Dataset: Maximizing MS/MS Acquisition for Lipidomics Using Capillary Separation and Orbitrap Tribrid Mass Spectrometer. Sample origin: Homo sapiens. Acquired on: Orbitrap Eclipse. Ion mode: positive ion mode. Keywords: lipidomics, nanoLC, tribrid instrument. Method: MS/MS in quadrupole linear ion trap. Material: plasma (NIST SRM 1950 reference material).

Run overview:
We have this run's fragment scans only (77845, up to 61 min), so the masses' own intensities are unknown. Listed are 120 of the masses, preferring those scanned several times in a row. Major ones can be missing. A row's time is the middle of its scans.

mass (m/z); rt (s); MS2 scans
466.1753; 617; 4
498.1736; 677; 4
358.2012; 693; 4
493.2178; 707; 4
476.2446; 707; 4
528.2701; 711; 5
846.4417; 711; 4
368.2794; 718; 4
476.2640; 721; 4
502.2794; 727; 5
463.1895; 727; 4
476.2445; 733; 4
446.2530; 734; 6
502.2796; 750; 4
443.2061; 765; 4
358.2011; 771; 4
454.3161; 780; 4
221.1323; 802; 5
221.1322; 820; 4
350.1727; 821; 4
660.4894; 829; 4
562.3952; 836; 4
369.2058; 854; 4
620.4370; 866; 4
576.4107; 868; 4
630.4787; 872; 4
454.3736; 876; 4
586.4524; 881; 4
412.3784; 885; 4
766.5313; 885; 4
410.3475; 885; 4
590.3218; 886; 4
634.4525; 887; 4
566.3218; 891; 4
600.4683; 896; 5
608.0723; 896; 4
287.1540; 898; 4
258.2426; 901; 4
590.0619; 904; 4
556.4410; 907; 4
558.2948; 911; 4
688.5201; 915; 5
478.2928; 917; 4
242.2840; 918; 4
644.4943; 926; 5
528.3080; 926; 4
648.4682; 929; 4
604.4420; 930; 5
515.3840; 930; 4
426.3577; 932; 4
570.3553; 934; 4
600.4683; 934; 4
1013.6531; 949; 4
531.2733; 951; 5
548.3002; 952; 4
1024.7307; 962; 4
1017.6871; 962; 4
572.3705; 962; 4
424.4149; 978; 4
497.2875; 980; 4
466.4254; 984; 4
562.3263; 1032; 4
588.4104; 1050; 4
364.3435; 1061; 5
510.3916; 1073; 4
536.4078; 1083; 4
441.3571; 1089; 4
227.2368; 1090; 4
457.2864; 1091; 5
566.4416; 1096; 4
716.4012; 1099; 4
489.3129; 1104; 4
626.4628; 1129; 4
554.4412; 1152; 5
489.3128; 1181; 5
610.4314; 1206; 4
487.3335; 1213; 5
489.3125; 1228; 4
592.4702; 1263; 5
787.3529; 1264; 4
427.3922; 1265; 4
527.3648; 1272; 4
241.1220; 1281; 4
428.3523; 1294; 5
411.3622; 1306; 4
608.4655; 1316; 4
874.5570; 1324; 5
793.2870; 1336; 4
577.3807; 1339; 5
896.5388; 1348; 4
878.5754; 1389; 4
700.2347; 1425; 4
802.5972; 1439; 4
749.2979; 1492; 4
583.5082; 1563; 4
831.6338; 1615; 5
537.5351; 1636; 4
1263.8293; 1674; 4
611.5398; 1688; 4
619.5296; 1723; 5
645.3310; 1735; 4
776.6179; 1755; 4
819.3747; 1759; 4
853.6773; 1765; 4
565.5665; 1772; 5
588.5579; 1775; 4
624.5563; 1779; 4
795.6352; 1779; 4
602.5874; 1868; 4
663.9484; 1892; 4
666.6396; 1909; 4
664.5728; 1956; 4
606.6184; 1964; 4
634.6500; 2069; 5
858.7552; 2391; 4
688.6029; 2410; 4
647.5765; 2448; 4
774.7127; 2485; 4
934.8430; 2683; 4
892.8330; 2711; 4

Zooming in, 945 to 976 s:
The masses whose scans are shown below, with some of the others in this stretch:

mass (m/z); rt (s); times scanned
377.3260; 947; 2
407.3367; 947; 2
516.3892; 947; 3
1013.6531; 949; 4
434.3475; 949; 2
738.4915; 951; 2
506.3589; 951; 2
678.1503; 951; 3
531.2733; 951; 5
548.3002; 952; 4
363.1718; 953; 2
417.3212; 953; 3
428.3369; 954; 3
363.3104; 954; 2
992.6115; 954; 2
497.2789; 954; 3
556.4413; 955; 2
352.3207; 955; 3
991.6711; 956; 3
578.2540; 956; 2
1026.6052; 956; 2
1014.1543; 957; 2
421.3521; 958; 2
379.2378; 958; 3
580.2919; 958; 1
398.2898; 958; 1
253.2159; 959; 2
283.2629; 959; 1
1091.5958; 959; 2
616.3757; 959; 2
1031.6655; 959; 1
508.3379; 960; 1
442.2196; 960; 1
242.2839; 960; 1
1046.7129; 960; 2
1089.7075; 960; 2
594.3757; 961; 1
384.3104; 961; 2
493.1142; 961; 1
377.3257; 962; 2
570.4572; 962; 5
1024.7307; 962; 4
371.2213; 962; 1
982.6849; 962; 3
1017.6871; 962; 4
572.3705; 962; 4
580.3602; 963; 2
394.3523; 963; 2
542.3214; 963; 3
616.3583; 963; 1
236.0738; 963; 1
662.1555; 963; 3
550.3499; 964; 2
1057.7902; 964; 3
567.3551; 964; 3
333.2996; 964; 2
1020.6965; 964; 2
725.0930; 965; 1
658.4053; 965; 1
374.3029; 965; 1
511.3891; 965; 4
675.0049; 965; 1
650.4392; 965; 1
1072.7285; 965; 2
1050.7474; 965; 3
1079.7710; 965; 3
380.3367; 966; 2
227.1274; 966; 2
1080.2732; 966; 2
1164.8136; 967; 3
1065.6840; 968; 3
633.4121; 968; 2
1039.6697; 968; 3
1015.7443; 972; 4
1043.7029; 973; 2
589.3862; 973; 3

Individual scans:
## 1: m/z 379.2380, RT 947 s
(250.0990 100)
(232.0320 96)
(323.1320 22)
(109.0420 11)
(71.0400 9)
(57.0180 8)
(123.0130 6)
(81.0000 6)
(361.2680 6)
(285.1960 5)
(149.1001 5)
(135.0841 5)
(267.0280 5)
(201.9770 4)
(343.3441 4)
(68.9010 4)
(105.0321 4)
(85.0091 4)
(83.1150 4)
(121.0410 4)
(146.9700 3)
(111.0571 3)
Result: Best ion formula, uncertain: C24H31N2O2+.

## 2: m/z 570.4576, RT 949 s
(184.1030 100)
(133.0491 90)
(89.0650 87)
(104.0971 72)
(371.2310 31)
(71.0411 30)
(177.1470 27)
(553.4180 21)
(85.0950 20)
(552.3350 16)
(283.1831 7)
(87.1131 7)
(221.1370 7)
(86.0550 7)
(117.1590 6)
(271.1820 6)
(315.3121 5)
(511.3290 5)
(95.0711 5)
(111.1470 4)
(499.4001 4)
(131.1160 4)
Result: Ion formula C29H64NO9+; adduct and structure open. A better scan would help confirm this. Some main peaks are unassigned, so the spectrum may be mixed.

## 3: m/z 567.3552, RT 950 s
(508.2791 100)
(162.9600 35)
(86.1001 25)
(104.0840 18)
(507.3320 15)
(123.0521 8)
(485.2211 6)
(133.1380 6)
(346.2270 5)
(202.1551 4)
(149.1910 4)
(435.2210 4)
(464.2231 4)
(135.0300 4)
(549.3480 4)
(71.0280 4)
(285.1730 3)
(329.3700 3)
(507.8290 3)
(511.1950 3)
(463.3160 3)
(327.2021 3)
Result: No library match. No confident formula. Losses from the precursor: C3H9N to 508.2791, C2H4O2 to 507.3320.

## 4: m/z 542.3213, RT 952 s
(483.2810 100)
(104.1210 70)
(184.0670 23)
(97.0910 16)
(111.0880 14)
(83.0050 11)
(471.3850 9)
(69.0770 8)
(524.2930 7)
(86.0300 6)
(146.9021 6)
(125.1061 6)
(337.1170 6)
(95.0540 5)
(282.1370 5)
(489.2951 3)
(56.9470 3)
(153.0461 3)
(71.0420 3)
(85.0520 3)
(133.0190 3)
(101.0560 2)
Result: Ion formula C26H50NNaO7P+; adduct and structure open. A better scan would help confirm this.

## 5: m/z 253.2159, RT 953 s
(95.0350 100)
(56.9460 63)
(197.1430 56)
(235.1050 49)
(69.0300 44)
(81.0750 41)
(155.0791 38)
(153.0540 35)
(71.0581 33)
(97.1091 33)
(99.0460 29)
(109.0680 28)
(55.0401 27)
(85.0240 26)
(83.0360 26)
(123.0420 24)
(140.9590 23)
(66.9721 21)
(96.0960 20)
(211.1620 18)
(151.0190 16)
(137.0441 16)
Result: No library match. No confident formula.

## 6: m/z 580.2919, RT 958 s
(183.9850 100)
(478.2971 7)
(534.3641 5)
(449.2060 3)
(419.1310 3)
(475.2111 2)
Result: Best ion formula, uncertain: C28H47NNaO8S+. Confidence 0.58.
Peaks: 478.2971: C27H44NO4S+

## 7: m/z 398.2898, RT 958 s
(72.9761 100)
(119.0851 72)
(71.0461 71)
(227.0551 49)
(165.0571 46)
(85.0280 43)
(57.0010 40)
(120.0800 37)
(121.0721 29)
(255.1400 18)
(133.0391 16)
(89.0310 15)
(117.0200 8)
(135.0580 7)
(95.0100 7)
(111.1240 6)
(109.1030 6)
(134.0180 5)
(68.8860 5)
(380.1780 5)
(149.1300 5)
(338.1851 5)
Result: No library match. No confident formula.

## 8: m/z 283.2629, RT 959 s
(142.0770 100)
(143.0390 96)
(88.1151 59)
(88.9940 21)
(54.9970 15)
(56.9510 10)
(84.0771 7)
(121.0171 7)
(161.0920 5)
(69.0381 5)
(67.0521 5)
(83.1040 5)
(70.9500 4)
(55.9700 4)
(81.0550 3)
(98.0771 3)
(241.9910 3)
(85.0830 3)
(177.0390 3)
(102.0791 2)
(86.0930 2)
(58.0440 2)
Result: Best ion formula, uncertain: C18H35O2+. Some main peaks are unassigned, so the spectrum may be mixed.

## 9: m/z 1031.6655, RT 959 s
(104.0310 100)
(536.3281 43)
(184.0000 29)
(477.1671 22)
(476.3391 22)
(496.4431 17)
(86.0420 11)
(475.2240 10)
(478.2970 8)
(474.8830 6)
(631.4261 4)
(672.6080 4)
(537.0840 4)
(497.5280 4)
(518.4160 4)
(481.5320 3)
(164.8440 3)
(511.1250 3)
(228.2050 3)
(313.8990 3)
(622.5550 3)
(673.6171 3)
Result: Best ion formula, uncertain: C48H102N2NaO15P2+. Another ion of the same compound would help confirm this.

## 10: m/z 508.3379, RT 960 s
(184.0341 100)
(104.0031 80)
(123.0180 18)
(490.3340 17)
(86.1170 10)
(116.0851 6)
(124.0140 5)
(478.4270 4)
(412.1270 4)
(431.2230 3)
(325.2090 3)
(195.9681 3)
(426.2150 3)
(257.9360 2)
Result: Best ion formula, uncertain: C25H51NO7P+. A better scan would help confirm this.

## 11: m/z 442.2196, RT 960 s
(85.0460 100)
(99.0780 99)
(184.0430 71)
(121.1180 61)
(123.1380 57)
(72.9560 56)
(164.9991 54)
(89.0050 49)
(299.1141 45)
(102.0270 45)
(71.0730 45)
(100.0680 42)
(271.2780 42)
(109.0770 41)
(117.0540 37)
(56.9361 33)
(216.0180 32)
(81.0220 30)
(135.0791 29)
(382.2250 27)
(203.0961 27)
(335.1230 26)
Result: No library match. No confident formula.

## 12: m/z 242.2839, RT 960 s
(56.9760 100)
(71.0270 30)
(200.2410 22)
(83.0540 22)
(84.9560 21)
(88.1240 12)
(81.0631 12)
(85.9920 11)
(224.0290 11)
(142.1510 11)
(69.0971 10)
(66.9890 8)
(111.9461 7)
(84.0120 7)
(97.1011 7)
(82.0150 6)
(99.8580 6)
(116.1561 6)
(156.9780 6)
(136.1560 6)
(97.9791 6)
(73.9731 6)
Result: Best ion formula, uncertain: C16H36N+.

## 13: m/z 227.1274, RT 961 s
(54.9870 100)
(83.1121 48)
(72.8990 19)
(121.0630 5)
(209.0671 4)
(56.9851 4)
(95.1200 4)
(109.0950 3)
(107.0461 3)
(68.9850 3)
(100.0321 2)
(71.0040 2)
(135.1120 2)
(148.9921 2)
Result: Best ion formula, uncertain: C12H19O4+. A better scan would help confirm this. Some main peaks are unassigned, so the spectrum may be mixed.

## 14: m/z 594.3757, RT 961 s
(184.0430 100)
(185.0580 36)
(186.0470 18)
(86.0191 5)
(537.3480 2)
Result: Ion formula C29H57NO9P+; adduct and structure open. Confidence 0.96. Class: Glycerophospholipids. A better scan would help confirm this.

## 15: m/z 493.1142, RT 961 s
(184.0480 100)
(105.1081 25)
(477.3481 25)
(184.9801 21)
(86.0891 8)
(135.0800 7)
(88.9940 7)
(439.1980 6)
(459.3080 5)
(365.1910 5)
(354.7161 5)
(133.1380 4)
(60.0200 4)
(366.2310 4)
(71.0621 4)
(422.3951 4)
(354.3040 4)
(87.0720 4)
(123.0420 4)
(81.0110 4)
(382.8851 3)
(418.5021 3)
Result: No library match. Candidate ion formulas, none certain: C22H20F3N4O4S+, score 0.11.

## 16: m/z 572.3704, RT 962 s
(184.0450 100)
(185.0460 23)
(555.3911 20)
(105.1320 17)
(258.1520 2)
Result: Ion formula C30H55NO7P+; adduct and structure open. A better scan would help confirm this.

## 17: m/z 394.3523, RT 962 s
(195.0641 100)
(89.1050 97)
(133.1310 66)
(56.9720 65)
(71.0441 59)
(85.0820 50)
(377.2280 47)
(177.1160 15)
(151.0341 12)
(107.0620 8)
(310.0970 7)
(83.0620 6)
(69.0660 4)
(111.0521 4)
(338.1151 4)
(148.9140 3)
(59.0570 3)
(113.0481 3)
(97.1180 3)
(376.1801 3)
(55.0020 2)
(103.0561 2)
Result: Ion formula C21H48NO5+; adduct and structure open. A better scan would help confirm this. Some main peaks are unassigned, so the spectrum may be mixed.

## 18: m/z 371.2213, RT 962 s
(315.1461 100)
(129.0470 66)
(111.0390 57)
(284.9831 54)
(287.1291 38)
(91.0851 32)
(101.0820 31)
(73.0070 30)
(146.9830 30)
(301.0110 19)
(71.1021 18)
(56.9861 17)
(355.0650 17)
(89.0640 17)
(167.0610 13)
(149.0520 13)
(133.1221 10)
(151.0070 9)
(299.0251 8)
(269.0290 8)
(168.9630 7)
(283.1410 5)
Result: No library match. No confident formula.

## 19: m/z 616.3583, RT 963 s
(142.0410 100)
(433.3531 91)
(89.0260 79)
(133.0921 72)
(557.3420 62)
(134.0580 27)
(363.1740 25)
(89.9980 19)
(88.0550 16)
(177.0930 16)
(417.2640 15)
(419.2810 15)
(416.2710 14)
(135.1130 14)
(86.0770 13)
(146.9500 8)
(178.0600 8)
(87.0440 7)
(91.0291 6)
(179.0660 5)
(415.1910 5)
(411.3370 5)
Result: Likely the lipid PC 21:1;O (C29H56NO9P, [M+Na]+). Another ion of the same compound would help confirm this. Confidence 0.76.
Peaks: 178.0600: C4H14NNaO3P+ | 134.0580: C6H9NNaO+ | 87.0440: C4H7O2+

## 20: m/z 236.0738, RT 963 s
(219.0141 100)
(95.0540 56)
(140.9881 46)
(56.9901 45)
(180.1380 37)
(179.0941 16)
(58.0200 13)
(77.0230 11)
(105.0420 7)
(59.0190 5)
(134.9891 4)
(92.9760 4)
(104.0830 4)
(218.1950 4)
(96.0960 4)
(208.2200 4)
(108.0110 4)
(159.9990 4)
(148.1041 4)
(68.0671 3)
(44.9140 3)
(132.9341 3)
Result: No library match. No confident formula. Losses from the precursor: C2H8NO4P to 95.0540.

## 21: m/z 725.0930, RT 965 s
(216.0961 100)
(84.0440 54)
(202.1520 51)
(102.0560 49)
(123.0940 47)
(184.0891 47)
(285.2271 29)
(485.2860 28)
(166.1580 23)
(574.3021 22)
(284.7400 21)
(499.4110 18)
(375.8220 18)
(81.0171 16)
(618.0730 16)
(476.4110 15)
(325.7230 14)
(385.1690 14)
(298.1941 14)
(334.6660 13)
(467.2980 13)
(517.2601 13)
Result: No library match. No confident formula.

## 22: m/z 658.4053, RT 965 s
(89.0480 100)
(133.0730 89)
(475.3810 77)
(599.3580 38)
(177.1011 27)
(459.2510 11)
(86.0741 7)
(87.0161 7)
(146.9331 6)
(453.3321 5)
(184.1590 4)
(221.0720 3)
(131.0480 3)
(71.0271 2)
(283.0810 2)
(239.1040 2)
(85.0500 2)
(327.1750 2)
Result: Best ion formula, uncertain: C32H62NNaO9P+. Another ion of the same compound would help confirm this.

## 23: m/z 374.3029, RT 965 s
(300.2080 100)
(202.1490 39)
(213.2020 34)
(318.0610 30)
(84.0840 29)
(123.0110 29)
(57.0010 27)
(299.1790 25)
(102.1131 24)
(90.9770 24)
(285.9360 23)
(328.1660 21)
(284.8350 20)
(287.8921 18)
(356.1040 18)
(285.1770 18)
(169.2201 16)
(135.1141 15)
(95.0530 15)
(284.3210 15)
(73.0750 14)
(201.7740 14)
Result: Ion formula C22H41NNaO2+; adduct and structure open. Another ion of the same compound would help confirm this.

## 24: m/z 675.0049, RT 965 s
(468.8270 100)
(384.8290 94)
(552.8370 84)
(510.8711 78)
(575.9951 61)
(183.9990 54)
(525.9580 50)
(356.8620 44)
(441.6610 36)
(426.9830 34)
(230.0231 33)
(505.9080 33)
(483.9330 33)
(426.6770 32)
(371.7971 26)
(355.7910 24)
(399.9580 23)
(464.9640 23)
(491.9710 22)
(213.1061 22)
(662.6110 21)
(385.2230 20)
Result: Reads as inorganic or metal-containing ion. Confidence 0.65.

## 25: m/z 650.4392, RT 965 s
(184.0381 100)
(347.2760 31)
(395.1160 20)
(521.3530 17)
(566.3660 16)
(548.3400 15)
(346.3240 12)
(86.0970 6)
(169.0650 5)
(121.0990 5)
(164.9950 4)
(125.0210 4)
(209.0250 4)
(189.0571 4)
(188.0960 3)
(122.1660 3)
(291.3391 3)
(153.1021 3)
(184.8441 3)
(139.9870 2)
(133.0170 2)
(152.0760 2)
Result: Best ion formula, uncertain: C33H65NO9P+. Another ion of the same compound would help confirm this.

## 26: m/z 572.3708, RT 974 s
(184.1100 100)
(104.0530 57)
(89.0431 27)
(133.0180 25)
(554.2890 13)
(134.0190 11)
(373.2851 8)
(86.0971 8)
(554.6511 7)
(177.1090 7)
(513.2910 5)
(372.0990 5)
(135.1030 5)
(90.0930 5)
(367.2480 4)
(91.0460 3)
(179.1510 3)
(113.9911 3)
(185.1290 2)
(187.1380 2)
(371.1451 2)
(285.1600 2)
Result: Best ion formula, uncertain: C30H55NO7P+. A better scan would help confirm this.

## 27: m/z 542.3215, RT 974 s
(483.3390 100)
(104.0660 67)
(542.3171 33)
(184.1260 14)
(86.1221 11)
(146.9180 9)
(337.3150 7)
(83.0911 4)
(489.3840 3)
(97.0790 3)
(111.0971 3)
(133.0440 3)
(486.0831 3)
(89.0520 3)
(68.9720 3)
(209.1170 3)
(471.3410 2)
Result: Ion formula C26H50NNaO7P+; adduct and structure open. Another ion of the same compound would help confirm this. Some main peaks are unassigned, so the spectrum may be mixed.

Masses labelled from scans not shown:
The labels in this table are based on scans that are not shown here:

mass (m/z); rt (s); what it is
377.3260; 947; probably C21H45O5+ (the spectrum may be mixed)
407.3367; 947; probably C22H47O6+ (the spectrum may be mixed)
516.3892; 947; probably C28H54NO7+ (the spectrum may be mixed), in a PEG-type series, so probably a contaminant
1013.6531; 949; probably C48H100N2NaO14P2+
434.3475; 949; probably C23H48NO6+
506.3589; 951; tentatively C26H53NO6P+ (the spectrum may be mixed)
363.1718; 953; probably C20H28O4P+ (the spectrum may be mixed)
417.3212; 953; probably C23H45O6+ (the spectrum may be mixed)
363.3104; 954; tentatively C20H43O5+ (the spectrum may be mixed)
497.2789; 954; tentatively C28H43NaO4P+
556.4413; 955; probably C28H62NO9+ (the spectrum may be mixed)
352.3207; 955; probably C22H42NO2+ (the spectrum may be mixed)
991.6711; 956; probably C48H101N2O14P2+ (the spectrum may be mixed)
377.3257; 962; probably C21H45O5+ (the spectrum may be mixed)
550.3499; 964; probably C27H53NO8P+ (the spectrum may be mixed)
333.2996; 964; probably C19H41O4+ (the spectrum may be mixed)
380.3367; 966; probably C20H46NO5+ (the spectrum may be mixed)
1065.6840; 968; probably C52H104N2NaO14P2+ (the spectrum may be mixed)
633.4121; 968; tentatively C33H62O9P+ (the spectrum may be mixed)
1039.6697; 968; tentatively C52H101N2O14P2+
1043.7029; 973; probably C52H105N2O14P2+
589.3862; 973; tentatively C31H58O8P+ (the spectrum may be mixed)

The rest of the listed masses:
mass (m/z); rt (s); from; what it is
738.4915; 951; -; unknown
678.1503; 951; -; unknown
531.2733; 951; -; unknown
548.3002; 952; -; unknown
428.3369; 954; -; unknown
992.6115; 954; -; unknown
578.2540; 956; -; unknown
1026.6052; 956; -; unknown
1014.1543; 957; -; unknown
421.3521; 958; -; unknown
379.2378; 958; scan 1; tentatively C24H31N2O2+
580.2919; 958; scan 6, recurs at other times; tentatively C28H47NNaO8S+ (perhaps background, or a peak's tail)
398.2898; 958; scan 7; unknown
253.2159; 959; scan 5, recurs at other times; unknown (perhaps background, or a peak's tail)
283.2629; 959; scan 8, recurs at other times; tentatively C18H35O2+ (the spectrum may be mixed) (perhaps background, or a peak's tail)
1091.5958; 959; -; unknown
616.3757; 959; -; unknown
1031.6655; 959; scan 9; tentatively C48H102N2NaO15P2+
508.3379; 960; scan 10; tentatively C25H51NO7P+
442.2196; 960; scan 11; unknown
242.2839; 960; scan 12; tentatively C16H36N+
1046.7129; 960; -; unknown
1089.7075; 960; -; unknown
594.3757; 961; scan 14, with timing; probably [M+H]+ of the molecule that gives 616.3583 (likely PC 21:1;O)
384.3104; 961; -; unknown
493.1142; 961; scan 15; unknown
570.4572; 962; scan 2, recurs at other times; probably C29H64NO9+ (the spectrum may be mixed) (perhaps background, or a peak's tail)
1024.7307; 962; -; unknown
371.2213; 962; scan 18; unknown
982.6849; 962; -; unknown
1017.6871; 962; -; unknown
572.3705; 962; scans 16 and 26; probably C30H55NO7P+
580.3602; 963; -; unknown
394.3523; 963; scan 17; probably C21H48NO5+ (the spectrum may be mixed)
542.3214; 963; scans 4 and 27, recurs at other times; probably C26H50NNaO7P+ (perhaps background, or a peak's tail)
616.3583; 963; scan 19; likely PC 21:1;O, C29H56NO9P [M+Na]+
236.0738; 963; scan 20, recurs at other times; unknown (perhaps background, or a peak's tail)
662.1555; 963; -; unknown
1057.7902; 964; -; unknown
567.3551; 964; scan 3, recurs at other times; unknown (perhaps background, or a peak's tail)
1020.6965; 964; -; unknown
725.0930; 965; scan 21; unknown
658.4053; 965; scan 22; tentatively C32H62NNaO9P+
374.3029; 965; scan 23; probably C22H41NNaO2+
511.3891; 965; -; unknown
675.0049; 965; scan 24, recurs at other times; probably an inorganic or metal-containing ion (perhaps background, or a peak's tail)
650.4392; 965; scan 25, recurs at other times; tentatively C33H65NO9P+ (perhaps background, or a peak's tail)
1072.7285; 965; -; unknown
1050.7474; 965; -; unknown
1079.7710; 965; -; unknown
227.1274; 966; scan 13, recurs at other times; tentatively C12H19O4+ (the spectrum may be mixed) (perhaps background, or a peak's tail)
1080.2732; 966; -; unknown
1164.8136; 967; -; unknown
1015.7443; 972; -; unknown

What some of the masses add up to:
- At 963 s, 2 masses probably come from one molecule, likely PC 21:1;O (C29H56NO9P): 616.3583 [M+Na]+ and 594.3757 [M+H]+.